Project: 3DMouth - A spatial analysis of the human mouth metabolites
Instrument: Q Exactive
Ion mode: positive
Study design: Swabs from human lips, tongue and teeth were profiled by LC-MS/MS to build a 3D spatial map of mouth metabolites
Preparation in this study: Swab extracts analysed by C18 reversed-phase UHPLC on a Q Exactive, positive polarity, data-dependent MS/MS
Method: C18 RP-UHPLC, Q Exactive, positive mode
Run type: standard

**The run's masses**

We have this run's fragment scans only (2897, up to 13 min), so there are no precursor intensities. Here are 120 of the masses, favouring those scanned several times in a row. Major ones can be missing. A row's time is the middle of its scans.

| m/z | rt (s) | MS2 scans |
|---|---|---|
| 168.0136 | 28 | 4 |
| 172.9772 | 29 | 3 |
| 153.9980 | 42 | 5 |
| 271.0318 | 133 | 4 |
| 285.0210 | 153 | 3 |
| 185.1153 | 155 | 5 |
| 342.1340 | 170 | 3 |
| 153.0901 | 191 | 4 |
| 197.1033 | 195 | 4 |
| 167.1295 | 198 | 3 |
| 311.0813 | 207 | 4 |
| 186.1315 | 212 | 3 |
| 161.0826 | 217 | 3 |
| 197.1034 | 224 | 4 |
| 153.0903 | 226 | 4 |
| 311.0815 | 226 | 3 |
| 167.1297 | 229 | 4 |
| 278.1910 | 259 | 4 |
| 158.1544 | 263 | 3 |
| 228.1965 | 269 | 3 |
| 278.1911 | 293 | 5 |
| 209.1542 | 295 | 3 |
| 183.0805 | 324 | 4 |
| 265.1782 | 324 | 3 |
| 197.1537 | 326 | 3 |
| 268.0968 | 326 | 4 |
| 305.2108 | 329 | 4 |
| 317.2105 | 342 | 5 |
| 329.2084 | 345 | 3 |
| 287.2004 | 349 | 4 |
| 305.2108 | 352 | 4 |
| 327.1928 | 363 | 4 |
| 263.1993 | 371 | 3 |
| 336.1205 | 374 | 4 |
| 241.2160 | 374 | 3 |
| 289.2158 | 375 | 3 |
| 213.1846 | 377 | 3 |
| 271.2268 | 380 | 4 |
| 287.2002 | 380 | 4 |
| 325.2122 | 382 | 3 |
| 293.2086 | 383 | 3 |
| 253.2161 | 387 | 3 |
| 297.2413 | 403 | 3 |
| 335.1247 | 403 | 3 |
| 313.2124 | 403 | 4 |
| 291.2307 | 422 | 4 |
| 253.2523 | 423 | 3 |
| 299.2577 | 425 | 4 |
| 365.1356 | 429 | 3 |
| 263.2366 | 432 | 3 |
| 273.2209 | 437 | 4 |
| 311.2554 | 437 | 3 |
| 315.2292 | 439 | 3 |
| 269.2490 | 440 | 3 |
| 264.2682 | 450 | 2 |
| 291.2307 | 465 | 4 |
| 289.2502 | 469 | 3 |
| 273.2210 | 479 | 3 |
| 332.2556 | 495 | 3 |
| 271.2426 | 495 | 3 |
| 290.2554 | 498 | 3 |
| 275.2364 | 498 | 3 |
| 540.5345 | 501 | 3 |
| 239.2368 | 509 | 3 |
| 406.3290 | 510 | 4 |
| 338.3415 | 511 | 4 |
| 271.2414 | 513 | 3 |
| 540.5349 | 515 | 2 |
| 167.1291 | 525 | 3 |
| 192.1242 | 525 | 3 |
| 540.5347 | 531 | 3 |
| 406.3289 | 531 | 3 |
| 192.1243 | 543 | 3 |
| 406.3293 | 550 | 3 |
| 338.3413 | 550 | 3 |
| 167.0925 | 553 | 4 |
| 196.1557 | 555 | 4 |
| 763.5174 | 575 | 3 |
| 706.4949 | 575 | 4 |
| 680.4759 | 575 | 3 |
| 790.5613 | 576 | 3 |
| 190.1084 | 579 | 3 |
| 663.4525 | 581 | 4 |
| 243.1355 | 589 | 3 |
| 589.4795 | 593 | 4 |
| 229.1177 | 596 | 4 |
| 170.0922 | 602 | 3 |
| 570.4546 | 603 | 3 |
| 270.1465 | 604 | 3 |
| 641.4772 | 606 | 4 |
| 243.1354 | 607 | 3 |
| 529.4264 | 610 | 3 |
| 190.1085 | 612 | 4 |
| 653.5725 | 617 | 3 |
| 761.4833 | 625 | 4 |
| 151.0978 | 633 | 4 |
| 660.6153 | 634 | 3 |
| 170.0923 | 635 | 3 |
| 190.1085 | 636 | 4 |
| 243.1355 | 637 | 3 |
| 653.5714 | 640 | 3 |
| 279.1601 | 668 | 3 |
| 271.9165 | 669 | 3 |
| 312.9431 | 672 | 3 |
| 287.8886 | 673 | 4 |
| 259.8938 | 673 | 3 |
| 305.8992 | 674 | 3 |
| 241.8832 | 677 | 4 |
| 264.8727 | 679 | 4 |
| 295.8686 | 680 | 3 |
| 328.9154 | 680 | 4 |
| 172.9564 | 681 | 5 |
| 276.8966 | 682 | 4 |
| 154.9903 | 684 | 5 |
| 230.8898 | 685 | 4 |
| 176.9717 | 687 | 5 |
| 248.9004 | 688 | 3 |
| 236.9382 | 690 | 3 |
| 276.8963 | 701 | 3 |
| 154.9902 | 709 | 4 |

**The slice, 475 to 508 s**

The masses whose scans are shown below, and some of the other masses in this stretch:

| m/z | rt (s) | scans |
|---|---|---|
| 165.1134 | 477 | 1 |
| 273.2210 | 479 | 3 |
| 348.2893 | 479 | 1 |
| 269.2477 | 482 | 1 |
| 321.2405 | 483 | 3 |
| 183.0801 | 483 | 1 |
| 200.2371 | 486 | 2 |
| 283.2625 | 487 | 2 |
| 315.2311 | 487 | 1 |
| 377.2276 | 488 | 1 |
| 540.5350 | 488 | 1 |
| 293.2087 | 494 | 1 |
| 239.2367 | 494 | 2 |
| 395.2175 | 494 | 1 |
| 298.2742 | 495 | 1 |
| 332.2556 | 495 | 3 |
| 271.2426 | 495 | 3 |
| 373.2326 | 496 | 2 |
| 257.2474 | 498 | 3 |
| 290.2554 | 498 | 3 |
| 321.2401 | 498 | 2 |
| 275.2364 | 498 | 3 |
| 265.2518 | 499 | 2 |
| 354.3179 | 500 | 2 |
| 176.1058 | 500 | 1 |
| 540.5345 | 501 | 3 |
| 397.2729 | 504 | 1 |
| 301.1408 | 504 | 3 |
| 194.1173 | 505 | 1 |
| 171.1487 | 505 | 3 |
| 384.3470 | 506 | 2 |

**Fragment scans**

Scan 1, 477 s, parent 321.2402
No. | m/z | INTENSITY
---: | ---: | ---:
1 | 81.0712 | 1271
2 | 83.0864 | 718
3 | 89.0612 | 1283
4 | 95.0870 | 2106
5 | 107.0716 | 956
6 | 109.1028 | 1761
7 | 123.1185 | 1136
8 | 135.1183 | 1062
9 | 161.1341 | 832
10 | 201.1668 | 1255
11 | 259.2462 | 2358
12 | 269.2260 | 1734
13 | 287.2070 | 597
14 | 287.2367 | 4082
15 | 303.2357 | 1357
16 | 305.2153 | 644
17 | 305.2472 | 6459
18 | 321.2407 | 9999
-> Ion formula C18H34NaO3+; adduct and structure open. This ion alone may not settle the call.

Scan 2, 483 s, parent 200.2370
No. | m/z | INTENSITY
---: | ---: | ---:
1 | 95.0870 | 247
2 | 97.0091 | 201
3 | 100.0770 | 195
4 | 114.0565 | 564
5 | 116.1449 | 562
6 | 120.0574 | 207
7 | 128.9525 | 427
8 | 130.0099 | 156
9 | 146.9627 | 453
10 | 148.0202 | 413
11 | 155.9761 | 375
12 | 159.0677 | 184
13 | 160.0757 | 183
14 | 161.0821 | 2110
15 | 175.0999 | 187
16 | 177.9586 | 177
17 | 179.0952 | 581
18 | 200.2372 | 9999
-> Best ion formula, uncertain: C13H30N+.

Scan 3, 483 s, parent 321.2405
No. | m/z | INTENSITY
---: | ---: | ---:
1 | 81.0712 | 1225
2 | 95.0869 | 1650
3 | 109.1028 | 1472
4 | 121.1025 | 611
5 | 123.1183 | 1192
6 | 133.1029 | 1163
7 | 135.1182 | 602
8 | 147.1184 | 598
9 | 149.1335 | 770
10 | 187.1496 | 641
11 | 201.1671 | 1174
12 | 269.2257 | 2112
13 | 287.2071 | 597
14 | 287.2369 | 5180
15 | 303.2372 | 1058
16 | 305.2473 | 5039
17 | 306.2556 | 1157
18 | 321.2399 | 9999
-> Best ion formula, uncertain: C18H34NaO3+. This ion alone may not settle the call.

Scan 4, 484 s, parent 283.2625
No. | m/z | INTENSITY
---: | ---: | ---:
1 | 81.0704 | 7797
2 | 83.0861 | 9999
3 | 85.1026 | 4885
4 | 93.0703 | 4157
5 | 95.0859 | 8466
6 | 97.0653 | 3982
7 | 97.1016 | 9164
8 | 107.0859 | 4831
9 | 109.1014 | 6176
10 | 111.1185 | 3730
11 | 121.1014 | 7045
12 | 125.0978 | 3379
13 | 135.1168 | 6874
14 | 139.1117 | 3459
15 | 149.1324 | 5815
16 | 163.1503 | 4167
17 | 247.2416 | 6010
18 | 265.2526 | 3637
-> Ion C18H35O2+, likely [M+H]+ of C18H34O2; structure open. (p = 0.86).
Peak assignments:
- 265.2526 C18H33O+ (loss of H2O)
- 149.1324 C11H17+
- 139.1117 C9H15O+ (loss of C9H20O)
- 135.1168 C10H15+
- 121.1014 C9H13+
- 109.1014 C8H13+ (loss of C10H22O2)
- 107.0859 C8H11+
- 97.1016 C7H13+ (loss of C11H22O2)
- 97.0653 C6H9O+ (loss of C12H26O)
- 95.0859 C7H11+ (loss of C11H24O2)
- 93.0703 C7H9+
- 83.0861 C6H11+
- 81.0704 C6H9+

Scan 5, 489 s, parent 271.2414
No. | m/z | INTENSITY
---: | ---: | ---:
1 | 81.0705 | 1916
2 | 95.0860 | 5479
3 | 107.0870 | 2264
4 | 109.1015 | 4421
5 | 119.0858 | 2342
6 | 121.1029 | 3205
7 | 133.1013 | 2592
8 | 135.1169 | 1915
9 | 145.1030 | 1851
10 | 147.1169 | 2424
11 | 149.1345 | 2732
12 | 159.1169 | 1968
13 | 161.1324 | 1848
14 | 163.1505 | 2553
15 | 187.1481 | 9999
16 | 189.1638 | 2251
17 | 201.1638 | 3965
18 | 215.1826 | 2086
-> Tentative formulas, best first: C20H31+, score 0.65. Assuming C20H31+: fragment formulas: 201.1638 C15H21+, 189.1638 C14H21+, 187.1481 C14H19+, 161.1324 C12H17+, 159.1169 C12H15+, 147.1169 C11H15+, 135.1169 C10H15+, 133.1013 C10H13+, 119.0858 C9H11+, 109.1015 C8H13+, 95.0860 C7H11+, 81.0705 C6H9+.

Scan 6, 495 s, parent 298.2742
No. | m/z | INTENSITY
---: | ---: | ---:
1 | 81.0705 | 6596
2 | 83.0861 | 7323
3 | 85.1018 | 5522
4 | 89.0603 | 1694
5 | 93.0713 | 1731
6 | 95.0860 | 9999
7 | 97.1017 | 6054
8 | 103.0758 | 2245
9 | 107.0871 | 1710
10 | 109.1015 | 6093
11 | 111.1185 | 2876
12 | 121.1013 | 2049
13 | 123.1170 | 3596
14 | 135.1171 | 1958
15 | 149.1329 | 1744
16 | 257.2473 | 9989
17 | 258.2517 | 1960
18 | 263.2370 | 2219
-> Ion formula C18H36NO2+; adduct and structure open. (p = 1.00).
Peak assignments:
- 263.2370 C18H31O+ (loss of H2O + NH3)
- 149.1329 C11H17+
- 135.1171 C10H15+
- 123.1170 C9H15+ (loss of C9H21NO2)
- 121.1013 C9H13+
- 109.1015 C8H13+ (loss of C10H23NO2)
- 103.0758 C5H11O2+ (loss of C13H25N)
- 97.1017 C7H13+
- 95.0860 C7H11+
- 85.1018 C6H13+
- 83.0861 C6H11+
- 81.0705 C6H9+

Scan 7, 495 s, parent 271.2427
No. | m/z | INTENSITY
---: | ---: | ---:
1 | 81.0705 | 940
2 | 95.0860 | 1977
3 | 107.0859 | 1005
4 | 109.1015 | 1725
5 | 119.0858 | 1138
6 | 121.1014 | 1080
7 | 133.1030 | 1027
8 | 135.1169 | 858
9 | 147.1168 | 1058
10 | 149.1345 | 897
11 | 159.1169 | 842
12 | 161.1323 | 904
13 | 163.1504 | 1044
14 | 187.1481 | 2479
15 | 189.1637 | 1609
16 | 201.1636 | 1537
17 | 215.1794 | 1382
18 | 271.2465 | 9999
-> Tentative formulas, best first: C20H31+, score 0.56. Assuming C20H31+: fragments: 215.1794 C16H23+, 201.1636 C15H21+, 189.1637 C14H21+, 187.1481 C14H19+, 161.1323 C12H17+, 159.1169 C12H15+, 147.1168 C11H15+, 135.1169 C10H15+, 121.1014 C9H13+, 119.0858 C9H11+, 109.1015 C8H13+, 107.0859 C8H11+, 95.0860 C7H11+, 81.0705 C6H9+.

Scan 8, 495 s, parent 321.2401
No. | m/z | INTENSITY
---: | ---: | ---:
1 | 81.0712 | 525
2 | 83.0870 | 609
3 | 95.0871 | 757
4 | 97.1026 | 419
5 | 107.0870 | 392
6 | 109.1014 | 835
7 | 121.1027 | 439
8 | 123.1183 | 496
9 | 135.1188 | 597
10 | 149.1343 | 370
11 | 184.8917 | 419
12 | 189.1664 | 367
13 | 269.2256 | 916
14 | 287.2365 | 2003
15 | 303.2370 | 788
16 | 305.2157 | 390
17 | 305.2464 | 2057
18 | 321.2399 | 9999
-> By mass alone: 109.1014 C8H13+.

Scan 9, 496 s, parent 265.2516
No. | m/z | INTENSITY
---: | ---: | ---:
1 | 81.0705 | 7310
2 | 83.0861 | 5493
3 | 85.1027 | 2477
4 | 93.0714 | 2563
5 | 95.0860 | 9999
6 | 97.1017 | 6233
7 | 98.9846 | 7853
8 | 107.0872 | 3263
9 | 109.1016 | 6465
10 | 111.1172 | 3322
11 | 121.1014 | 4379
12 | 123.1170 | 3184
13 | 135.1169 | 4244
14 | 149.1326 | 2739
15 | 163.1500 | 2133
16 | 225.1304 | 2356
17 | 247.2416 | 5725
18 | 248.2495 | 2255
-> Losses from the precursor: H2O to 247.2416. By mass alone: 149.1326 C11H17+, 135.1169 C10H15+, 123.1170 C9H15+, 121.1014 C9H13+, 111.1172 C8H15+, 109.1016 C8H13+, 97.1017 C7H13+, 95.0860 C7H11+, 83.0861 C6H11+, 81.0705 C6H9+.

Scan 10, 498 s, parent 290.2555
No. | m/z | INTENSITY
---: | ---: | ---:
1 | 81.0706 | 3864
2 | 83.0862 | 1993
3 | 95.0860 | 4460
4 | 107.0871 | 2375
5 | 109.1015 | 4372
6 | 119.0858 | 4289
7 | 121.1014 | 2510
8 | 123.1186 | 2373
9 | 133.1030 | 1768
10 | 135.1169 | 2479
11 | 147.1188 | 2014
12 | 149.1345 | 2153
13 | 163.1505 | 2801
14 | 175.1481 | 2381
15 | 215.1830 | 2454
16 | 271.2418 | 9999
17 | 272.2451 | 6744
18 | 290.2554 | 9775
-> Ion formula C20H33O+; adduct and structure open. The selected precursor is its M+1 isotope peak.

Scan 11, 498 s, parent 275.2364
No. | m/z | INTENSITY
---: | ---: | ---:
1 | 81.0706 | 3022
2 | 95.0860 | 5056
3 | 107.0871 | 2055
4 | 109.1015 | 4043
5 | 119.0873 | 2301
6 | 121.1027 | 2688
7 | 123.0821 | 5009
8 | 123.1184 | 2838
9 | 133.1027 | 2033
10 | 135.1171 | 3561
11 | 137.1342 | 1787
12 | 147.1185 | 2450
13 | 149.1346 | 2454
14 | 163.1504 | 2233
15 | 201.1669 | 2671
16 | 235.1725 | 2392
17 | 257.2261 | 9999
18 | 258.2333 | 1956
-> Losses from the precursor: H2O to 257.2261. By mass alone: 135.1171 C10H15+, 109.1015 C8H13+, 95.0860 C7H11+, 81.0706 C6H9+.

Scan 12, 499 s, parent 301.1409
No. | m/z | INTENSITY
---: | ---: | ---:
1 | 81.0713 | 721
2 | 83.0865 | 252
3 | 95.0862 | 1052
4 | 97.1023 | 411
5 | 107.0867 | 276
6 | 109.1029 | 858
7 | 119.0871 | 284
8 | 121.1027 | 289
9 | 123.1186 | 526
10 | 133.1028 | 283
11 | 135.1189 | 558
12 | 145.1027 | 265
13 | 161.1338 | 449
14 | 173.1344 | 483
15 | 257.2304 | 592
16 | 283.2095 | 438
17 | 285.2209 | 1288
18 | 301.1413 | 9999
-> Ion formula C16H22NaO4+; adduct and structure open. This ion alone may not settle the call.

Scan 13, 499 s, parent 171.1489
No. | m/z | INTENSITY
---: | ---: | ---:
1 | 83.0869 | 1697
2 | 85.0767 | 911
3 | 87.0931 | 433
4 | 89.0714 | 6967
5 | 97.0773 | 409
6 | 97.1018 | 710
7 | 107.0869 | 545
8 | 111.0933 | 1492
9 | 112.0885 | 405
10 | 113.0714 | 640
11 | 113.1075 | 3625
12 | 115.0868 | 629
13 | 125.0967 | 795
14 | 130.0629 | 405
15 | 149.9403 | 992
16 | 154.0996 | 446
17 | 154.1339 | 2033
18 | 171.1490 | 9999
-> Ion C9H19N2O+, likely [M+H]+ of C9H18N2O; structure open. (p = 0.83).
Peak assignments:
- 171.1490 C9H19N2O+ (precursor)
- 125.0967 C8H13O+ (loss of CH6N2)
- 115.0868 C5H11N2O+ (loss of C4H8)
- 113.1075 C6H13N2+ (loss of C3H6O)
- 113.0714 C5H9N2O+ (loss of C4H10)
- 107.0869 C8H11+
- 97.1018 C7H13+ (loss of C2H6N2O)
- 97.0773 C5H9N2+ (loss of C4H10O)
- 89.0714 C3H9N2O+ (loss of C6H10)
- 85.0767 C4H9N2+ (loss of C5H10O)

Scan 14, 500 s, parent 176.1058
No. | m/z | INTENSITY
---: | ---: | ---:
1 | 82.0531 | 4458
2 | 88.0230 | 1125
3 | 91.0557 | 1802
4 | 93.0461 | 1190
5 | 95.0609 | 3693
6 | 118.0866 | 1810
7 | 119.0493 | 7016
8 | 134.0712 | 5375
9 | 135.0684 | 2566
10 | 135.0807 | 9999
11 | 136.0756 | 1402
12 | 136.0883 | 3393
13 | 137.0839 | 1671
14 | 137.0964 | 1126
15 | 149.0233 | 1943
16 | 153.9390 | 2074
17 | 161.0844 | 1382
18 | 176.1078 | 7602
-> By mass alone: 137.0964 C9H13O+, 135.0807 C9H11O+, 134.0712 C7H8N3+.

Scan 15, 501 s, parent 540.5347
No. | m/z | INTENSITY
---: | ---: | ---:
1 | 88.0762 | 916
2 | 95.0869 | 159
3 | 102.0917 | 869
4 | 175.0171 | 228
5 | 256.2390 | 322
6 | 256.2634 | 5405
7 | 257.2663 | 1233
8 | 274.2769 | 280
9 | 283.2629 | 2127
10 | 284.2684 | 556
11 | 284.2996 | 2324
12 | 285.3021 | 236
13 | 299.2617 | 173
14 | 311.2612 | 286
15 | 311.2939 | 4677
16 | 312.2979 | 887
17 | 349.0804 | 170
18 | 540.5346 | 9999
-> Best ion formula, uncertain: C34H70NO3+. The call may need more than this one scan.

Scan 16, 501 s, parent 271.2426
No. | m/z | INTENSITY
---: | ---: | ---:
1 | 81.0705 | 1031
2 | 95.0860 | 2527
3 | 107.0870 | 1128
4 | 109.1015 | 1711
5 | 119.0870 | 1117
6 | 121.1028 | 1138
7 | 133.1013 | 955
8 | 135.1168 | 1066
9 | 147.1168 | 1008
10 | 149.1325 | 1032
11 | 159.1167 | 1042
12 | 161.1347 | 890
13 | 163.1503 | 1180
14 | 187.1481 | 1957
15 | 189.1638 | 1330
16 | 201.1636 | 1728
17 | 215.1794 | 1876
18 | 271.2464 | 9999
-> By mass alone: 149.1325 C11H17+, 147.1168 C11H15+, 135.1168 C10H15+, 133.1013 C10H13+, 109.1015 C8H13+, 95.0860 C7H11+, 81.0705 C6H9+.

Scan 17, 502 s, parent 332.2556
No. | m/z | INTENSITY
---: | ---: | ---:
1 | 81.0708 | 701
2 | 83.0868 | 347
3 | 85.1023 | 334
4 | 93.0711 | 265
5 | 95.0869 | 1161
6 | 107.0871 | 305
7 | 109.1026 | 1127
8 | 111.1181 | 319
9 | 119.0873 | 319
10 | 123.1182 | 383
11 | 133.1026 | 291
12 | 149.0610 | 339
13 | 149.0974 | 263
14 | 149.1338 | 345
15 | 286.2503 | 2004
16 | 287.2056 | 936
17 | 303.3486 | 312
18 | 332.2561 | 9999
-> Best ion formula, uncertain: C19H35NNaO2+. This ion alone may not settle the call.

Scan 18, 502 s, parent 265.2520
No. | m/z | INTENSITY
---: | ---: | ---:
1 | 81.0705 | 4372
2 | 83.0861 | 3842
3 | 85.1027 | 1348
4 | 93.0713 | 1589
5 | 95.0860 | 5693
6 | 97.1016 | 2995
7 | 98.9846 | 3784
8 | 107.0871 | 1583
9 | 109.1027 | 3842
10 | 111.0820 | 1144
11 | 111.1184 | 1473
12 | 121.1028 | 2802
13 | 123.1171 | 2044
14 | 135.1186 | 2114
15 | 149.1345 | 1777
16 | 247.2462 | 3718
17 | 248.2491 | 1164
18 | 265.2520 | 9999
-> Tentative formulas, best first: C18H33O+, score 0.14. By mass alone: 123.1171 C9H15+, 97.1016 C7H13+, 95.0860 C7H11+, 83.0861 C6H11+, 81.0705 C6H9+.

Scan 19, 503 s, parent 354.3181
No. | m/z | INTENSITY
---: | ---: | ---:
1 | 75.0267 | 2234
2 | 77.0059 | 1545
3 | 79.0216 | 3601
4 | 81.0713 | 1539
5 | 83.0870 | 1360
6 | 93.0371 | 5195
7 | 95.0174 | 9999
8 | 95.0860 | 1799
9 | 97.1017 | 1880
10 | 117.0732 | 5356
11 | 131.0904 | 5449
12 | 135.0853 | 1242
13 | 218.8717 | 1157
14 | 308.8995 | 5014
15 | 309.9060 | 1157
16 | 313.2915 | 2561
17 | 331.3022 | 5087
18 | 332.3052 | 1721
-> By mass alone: 97.1017 C7H13+, 95.0860 C7H11+.

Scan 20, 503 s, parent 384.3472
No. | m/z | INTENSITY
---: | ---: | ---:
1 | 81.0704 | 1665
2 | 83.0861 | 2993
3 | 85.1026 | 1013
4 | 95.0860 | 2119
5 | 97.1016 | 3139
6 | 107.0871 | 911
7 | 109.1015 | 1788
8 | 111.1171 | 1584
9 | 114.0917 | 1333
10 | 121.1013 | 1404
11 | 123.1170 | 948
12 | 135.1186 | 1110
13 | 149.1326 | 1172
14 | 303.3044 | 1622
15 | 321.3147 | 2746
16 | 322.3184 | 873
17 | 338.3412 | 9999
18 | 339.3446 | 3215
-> Ion C23H46NO3+, likely [M+H]+ of C23H45NO3; structure open.

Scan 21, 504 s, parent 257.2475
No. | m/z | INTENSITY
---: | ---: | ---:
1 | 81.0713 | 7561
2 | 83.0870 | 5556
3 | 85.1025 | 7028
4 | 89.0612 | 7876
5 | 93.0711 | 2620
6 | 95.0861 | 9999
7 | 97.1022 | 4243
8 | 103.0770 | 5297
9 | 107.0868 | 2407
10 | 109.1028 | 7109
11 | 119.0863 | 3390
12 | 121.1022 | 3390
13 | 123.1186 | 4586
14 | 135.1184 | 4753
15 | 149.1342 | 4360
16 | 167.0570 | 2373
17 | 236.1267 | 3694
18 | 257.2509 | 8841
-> Ion formula C16H33O2+; adduct and structure open.

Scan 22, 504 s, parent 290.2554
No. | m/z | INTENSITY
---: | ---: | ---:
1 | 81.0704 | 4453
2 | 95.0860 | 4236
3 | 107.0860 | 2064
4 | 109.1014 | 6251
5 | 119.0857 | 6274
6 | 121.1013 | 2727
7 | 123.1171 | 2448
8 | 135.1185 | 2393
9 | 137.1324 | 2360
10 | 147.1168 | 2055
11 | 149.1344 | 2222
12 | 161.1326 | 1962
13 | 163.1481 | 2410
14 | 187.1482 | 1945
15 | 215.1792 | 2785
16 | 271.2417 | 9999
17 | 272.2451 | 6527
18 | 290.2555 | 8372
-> Ion C20H33O+, likely [M+H]+ of C20H32O; structure open. The selected precursor is its M+1 isotope peak. (p = 0.70)

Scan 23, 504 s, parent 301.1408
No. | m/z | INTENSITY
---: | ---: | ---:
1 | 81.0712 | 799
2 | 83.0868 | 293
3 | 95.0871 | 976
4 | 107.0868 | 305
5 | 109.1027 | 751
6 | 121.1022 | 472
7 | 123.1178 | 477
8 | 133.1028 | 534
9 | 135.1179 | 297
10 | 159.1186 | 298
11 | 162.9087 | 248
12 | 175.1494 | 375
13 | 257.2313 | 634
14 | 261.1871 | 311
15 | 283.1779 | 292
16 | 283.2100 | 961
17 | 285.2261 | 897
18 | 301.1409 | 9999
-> Ion formula C16H22NaO4+; adduct and structure open. This ion alone may not settle the call.

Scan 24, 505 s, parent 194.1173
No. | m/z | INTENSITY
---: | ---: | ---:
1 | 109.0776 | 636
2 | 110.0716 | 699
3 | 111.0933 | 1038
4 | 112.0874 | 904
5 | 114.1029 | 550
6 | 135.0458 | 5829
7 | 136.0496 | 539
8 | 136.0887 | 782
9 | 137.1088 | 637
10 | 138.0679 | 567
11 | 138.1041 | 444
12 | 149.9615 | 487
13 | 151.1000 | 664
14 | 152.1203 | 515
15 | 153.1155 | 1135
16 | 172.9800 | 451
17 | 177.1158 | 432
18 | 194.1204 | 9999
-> By mass alone: 114.1029 C5H12N3+.

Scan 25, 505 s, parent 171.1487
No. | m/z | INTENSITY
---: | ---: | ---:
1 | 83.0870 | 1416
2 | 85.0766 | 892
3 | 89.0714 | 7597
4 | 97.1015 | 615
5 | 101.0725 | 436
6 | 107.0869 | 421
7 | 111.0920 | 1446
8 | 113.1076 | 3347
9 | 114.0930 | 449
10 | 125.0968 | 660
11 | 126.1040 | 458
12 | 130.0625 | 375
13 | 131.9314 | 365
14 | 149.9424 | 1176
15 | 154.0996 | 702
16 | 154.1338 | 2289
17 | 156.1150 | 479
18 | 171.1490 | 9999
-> Best ion formula, uncertain: C9H19N2O+. (p = 0.59).
Peak assignments:
- 171.1490 C9H19N2O+ (precursor)
- 125.0968 C8H13O+ (loss of CH6N2)
- 113.1076 C6H13N2+ (loss of C3H6O)
- 111.0920 C6H11N2+ (loss of C3H8O)
- 107.0869 C8H11+
- 97.1015 C7H13+ (loss of C2H6N2O)
- 89.0714 C3H9N2O+ (loss of C6H10)
- 85.0766 C4H9N2+ (loss of C5H10O)

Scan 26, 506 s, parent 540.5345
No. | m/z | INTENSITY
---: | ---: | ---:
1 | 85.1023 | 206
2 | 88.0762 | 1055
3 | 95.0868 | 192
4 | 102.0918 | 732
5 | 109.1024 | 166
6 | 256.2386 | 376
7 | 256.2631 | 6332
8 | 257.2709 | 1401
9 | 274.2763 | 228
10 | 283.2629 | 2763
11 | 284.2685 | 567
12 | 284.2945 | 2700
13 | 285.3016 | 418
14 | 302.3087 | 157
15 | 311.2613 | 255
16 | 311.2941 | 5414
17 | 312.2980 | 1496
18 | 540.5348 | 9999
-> Best ion formula, uncertain: C34H70NO3+. The call may need more than this one scan.

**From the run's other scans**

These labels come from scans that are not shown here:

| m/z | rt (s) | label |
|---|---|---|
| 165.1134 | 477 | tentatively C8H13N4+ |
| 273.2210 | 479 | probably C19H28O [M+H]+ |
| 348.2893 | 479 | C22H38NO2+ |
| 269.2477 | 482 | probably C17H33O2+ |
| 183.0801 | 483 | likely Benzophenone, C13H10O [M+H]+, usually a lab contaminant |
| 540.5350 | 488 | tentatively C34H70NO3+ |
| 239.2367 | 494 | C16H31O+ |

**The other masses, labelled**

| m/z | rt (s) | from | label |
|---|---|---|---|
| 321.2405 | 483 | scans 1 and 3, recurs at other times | probably C18H34NaO3+ (perhaps background, or a peak's tail) |
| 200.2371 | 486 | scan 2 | tentatively C13H30N+ |
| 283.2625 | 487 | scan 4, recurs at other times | probably C18H34O2 [M+H]+ (perhaps background, or a peak's tail) |
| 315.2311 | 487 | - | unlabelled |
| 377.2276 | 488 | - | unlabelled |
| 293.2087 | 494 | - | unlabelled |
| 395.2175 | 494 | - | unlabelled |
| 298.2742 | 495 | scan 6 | C18H36NO2+ |
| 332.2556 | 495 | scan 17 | tentatively C19H35NNaO2+ |
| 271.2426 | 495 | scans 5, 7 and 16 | unlabelled |
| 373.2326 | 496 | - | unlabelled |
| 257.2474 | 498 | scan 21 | probably C16H33O2+ |
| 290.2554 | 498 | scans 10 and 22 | perhaps an isotope peak of C20H33O+ |
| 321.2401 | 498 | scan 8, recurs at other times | unlabelled (perhaps background, or a peak's tail) |
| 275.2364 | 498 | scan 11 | unlabelled |
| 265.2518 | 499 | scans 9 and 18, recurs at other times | unlabelled (perhaps background, or a peak's tail) |
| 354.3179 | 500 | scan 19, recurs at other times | unlabelled (perhaps background, or a peak's tail) |
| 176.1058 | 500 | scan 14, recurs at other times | unlabelled (perhaps background, or a peak's tail) |
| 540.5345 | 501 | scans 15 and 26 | tentatively C34H70NO3+ |
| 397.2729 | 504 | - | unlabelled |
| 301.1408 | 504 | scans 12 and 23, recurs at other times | probably C16H22NaO4+ (perhaps background, or a peak's tail) |
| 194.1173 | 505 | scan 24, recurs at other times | unlabelled (perhaps background, or a peak's tail) |
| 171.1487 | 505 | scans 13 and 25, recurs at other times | probably C9H18N2O [M+H]+ (perhaps background, or a peak's tail) |
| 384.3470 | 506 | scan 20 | probably C23H45NO3 [M+H]+ |